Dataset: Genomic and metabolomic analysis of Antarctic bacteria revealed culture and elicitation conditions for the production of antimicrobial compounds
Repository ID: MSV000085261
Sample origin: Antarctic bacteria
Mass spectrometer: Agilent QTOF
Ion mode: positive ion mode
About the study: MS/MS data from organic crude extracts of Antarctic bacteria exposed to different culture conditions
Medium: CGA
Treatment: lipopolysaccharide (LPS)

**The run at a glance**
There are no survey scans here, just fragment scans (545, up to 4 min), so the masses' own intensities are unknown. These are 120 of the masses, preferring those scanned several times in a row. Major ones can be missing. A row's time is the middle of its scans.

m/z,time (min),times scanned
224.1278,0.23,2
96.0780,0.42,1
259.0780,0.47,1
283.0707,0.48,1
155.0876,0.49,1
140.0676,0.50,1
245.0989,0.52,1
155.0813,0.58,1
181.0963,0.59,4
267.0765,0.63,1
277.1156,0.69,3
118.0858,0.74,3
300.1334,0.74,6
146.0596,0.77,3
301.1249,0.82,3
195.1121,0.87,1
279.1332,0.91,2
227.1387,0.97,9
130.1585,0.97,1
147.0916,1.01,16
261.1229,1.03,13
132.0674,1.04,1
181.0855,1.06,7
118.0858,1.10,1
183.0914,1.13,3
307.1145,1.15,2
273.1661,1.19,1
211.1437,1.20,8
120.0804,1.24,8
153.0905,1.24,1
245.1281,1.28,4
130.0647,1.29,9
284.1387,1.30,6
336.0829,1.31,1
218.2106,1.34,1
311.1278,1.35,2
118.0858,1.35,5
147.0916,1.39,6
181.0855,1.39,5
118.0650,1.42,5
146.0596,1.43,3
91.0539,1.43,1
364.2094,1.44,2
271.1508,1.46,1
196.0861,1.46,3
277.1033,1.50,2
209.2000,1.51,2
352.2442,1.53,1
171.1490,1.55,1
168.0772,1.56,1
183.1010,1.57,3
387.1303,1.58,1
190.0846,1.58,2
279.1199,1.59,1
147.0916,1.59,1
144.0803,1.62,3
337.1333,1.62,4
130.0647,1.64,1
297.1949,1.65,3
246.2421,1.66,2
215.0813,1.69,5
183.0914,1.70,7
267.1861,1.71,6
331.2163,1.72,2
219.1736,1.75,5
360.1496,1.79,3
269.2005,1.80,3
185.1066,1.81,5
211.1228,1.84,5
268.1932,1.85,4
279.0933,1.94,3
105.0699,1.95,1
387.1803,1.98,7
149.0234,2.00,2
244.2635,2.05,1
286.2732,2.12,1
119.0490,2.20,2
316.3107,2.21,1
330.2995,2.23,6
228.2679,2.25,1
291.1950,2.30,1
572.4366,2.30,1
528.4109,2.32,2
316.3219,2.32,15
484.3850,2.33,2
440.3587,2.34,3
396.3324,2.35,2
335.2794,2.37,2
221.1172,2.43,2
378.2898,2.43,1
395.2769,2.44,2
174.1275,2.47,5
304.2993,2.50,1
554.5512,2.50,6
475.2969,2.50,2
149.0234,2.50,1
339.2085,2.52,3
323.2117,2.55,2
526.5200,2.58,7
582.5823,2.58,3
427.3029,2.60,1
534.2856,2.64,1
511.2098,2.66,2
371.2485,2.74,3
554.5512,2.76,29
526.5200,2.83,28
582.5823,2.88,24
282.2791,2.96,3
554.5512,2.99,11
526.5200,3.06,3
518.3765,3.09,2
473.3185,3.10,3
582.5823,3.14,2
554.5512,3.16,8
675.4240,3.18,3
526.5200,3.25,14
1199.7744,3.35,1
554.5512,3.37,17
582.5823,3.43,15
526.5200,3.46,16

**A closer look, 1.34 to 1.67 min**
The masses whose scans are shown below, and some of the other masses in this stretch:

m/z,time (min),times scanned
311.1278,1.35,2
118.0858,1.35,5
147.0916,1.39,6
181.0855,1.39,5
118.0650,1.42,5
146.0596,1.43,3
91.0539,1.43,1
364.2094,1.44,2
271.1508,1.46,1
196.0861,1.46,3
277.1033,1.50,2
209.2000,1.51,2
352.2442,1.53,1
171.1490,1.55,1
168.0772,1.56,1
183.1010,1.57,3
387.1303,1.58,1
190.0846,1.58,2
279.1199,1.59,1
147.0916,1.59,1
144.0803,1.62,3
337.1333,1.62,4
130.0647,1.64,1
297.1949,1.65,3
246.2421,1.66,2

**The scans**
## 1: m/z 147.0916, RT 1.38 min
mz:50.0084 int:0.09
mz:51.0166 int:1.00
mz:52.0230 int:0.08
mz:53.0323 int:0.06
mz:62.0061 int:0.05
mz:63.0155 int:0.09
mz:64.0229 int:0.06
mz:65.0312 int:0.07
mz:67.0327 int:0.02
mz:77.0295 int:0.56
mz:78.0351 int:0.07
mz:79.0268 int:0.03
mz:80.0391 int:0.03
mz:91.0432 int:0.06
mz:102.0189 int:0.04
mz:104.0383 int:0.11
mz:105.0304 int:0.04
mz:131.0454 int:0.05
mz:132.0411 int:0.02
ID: Tentative composition C9H11N2+. Much of the strong signal is not assigned to this ion.

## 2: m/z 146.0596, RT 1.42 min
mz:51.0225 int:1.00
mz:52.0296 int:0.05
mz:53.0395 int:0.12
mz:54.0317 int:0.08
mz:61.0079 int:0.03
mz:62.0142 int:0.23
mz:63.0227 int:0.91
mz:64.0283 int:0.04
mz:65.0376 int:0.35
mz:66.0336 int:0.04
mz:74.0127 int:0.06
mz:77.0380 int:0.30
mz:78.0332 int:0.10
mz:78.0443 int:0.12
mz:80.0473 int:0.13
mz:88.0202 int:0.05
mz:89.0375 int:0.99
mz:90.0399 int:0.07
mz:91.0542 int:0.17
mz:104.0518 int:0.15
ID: The ion is C9H8NO+. (p = 1.00).
Peak formulas, by exact mass:
- 91.0542 = C7H7+
- 89.0375 = C7H5+
- 78.0332 = C5H4N+
- 77.0380 = C6H5+
- 65.0376 = C5H5+
- 63.0227 = C5H3+
- 53.0395 = C4H5+
- 51.0225 = C4H3+

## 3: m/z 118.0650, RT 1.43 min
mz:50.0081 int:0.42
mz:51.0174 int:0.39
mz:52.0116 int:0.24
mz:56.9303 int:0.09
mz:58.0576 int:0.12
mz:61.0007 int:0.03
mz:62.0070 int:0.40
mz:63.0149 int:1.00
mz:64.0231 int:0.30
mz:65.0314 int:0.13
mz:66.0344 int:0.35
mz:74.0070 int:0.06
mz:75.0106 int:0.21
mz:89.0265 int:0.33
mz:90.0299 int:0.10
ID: Tentative composition C8H8N+. Much of the strong signal is not assigned to this ion.

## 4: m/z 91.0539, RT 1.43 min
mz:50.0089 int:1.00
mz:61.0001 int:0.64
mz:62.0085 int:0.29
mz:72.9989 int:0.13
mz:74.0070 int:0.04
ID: Tentative composition C7H7+. This scan alone may not settle the call. Much of the strong signal is not assigned to this ion.

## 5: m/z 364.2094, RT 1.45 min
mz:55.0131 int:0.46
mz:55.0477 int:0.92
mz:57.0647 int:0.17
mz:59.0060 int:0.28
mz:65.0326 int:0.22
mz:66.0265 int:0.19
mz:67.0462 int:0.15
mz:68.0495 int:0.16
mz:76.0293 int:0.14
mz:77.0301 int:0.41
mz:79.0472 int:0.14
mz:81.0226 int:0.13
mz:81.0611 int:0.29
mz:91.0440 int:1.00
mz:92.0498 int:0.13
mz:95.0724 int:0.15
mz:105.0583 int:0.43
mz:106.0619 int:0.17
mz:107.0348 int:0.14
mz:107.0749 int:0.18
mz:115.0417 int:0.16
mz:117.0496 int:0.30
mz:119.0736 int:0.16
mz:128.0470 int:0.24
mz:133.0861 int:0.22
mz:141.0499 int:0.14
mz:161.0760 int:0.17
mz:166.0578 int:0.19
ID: Small ions: 68.0495 C4H6N+. Formula: undetermined. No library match.

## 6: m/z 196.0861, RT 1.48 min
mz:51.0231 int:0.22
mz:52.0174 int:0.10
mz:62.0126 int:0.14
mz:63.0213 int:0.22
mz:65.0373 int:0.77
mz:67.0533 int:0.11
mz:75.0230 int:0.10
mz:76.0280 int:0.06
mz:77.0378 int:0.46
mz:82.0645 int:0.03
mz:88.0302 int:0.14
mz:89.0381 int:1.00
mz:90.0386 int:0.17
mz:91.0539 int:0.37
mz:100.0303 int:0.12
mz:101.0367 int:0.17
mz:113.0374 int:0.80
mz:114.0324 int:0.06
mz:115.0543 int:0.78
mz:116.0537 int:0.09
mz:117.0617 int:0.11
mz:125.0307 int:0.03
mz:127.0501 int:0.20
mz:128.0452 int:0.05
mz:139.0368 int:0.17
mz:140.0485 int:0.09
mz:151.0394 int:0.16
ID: Tentative composition C12H10N3+. (p = 0.56).
Peak formulas, by exact mass:
- 140.0485 = C10H6N+
- 115.0543 = C9H7+
- 113.0374 = C9H5+
- 101.0367 = C8H5+
- 91.0539 = C7H7+
- 89.0381 = C7H5+
- 77.0378 = C6H5+
- 65.0373 = C5H5+
- 63.0213 = C5H3+
- 52.0174 = C3H2N+
- 51.0231 = C4H3+

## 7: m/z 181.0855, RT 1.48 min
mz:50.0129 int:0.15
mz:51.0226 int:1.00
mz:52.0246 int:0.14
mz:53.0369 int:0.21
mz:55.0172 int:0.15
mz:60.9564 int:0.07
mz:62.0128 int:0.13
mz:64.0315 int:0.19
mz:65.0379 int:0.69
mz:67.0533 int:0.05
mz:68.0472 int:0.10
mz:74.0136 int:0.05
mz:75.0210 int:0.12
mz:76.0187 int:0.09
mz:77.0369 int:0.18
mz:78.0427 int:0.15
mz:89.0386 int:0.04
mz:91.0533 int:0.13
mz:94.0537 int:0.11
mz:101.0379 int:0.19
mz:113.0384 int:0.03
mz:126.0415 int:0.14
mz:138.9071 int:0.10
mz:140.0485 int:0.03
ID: Ion C10H13O3+, likely [M+H]+ of C10H12O3; structure open. (p = 0.90).
Peak formulas, by exact mass:
- 101.0379 = C8H5+
- 91.0533 = C7H7+
- 77.0369 = C6H5+
- 67.0533 = C5H7+
- 65.0379 = C5H5+
- 55.0172 = C3H3O+
- 53.0369 = C4H5+
- 51.0226 = C4H3+

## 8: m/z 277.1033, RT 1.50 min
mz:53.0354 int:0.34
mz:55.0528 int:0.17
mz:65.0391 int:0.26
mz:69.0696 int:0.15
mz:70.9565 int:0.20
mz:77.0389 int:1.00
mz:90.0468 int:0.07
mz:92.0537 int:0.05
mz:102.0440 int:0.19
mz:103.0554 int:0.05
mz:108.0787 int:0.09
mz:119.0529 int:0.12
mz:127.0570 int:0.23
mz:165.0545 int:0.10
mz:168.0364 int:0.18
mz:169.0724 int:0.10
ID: Small ions: 77.0389 C6H5+, 69.0696 C5H9+, 65.0391 C5H5+, 55.0528 C4H7+. Formula: undetermined. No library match.

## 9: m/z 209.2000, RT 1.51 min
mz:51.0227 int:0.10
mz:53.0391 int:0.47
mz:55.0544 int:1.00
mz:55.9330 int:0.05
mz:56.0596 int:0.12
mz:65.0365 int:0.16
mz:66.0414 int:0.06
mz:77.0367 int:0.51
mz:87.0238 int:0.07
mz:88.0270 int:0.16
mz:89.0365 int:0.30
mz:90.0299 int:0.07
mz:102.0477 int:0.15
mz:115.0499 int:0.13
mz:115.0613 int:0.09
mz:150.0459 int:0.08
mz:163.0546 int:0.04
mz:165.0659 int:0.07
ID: The ion is C13H25N2+. This scan alone may not settle the call. (p = 0.96).
Candidates for C13H24N2 [M+H]+, with the chance of each:
- N,N'-dicyclohexylmethanimidamide, C(=NC1CCCCC1)NC1CCCCC1, p=13%
- none of these, p=87%
Peak formulas, by exact mass:
- 77.0367 = C6H5+
- 55.0544 = C4H7+
- 53.0391 = C4H5+
- 51.0227 = C4H3+

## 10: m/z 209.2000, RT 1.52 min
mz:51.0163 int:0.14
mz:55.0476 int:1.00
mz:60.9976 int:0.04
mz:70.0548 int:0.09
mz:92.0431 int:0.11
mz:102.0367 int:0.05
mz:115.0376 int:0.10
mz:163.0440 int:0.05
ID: The ion is C13H25N2+. This scan alone may not settle the call. Much of the strong signal is not assigned to this ion.

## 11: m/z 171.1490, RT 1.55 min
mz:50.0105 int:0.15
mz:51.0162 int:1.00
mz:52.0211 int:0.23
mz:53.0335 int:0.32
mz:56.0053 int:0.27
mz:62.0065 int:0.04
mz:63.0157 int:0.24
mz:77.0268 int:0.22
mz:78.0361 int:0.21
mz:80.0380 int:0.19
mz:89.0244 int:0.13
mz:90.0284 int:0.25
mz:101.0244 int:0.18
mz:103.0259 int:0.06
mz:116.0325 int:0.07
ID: Tentative composition C9H19N2O+. This scan alone may not settle the call. Much of the strong signal is not assigned to this ion.

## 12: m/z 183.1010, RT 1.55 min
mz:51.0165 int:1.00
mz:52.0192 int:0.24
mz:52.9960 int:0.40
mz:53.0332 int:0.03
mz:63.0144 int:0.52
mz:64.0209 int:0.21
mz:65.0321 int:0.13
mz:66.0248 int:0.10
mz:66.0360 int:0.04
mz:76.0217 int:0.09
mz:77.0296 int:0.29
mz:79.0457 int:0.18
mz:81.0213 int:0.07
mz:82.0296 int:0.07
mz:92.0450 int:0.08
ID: The ion is C10H15O3+. This scan alone may not settle the call. Much of the strong signal is not assigned to this ion.

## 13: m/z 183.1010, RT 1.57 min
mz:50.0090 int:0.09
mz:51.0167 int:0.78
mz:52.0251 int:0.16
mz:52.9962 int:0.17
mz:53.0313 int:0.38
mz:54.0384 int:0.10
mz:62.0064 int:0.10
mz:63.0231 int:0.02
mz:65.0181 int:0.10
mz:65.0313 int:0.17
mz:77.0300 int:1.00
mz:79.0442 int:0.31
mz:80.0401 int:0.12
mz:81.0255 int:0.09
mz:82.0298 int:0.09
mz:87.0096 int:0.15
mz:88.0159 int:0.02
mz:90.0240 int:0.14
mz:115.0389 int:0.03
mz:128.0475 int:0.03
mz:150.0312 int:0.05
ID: The ion is C10H15O3+. This scan alone may not settle the call. Much of the strong signal is not assigned to this ion.

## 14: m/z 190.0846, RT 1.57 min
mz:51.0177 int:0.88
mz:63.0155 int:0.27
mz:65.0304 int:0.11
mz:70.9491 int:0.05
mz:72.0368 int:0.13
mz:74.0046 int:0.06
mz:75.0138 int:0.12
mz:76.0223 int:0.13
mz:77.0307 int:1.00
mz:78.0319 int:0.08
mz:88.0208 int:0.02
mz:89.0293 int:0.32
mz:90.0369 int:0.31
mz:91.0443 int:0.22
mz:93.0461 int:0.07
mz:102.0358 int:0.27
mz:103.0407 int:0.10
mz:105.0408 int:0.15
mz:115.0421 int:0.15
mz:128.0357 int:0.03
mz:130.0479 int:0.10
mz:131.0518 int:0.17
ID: Tentative composition C11H12NO2+. This scan alone may not settle the call. Much of the strong signal is not assigned to this ion.

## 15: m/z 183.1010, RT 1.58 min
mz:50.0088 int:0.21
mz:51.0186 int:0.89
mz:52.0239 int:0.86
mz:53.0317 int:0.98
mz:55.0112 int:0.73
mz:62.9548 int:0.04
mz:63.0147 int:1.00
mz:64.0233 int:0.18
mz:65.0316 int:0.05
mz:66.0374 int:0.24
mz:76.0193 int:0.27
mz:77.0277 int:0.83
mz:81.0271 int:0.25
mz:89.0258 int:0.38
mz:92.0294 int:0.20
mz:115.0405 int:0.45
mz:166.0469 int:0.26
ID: The ion is C10H15O3+. This scan alone may not settle the call. Much of the strong signal is not assigned to this ion.

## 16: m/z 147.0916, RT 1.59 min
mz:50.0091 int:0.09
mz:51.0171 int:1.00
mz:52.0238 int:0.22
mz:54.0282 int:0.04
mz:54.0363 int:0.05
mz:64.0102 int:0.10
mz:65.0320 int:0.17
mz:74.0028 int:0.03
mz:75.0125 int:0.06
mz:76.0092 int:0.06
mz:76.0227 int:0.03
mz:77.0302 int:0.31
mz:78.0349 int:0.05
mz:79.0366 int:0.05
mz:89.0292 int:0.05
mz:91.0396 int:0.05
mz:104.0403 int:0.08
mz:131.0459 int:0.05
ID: Tentative composition C9H11N2+. Much of the strong signal is not assigned to this ion.

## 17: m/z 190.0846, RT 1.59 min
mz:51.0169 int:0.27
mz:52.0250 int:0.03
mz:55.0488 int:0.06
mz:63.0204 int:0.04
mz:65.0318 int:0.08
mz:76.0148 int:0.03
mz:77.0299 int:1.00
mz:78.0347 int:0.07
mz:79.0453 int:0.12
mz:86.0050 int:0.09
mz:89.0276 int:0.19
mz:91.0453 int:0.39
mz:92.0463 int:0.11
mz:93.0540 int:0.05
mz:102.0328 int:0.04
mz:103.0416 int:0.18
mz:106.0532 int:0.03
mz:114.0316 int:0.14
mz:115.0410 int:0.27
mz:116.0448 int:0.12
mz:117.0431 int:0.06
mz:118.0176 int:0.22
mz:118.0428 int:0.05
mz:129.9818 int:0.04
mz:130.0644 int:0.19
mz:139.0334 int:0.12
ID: Tentative composition C11H12NO2+. This scan alone may not settle the call. Much of the strong signal is not assigned to this ion.

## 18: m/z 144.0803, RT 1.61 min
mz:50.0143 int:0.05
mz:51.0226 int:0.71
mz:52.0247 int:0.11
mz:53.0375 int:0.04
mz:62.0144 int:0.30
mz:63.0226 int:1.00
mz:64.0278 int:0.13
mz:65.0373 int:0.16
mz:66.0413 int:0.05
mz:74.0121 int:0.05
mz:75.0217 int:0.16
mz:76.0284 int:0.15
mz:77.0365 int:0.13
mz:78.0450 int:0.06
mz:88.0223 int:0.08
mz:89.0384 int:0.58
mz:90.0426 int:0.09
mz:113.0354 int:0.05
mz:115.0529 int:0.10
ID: The ion is C10H10N+. (p = 1.00). Likely class: Quinolines and derivatives.
Peak formulas, by exact mass:
- 115.0529 = C9H7+
- 89.0384 = C7H5+
- 65.0373 = C5H5+
- 63.0226 = C5H3+
- 51.0226 = C4H3+

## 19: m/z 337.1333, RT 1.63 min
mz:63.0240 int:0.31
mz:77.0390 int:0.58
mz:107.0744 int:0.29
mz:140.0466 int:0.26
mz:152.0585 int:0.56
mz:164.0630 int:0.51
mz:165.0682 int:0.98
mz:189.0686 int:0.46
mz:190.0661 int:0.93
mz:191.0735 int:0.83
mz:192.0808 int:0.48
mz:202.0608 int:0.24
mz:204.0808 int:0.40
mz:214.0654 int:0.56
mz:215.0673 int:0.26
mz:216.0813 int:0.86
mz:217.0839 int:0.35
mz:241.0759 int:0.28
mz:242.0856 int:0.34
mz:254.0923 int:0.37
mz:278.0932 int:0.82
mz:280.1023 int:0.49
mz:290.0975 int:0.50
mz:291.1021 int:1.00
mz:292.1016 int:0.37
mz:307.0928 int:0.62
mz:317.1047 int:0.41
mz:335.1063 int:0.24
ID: Small ions: 77.0390 C6H5+. Formula: undetermined. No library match.

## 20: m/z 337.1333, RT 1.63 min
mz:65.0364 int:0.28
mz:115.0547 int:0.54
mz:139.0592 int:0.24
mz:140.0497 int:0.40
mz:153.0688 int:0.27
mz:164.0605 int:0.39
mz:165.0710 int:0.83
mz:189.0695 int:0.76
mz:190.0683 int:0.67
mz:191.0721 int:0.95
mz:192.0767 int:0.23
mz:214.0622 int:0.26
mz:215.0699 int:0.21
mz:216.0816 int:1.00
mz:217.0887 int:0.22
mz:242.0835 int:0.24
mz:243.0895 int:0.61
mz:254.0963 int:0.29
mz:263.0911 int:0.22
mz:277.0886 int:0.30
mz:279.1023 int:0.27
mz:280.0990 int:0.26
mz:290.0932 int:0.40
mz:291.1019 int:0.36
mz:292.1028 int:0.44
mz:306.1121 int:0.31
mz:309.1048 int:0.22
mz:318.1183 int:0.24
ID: Small ions: 115.0547 C9H7+. Ranked ion formulas (unconfirmed): C23H17N2O+, score 0.19. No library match.

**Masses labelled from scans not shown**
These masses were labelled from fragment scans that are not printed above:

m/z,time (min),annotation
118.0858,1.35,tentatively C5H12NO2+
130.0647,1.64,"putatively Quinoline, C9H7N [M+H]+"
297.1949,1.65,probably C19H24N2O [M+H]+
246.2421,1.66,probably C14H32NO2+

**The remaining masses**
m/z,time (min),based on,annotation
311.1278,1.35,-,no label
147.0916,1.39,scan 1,tentatively C9H11N2+ (the spectrum may be mixed)
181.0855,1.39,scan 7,probably C10H12O3 [M+H]+
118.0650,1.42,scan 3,tentatively C8H8N+ (the spectrum may be mixed)
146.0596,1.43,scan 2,C9H8NO+
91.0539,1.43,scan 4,tentatively C7H7+ (the spectrum may be mixed)
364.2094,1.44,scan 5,no label
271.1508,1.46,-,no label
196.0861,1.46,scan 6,tentatively C12H10N3+
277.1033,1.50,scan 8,no label
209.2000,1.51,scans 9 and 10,probably C13H25N2+
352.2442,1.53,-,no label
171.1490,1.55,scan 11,tentatively C9H19N2O+ (the spectrum may be mixed)
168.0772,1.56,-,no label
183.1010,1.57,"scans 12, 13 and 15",probably C10H15O3+ (the spectrum may be mixed)
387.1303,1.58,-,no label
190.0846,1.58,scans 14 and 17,tentatively C11H12NO2+ (the spectrum may be mixed)
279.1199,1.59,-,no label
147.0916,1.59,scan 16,tentatively C9H11N2+ (the spectrum may be mixed)
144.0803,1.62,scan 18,C10H10N+
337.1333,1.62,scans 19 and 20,no label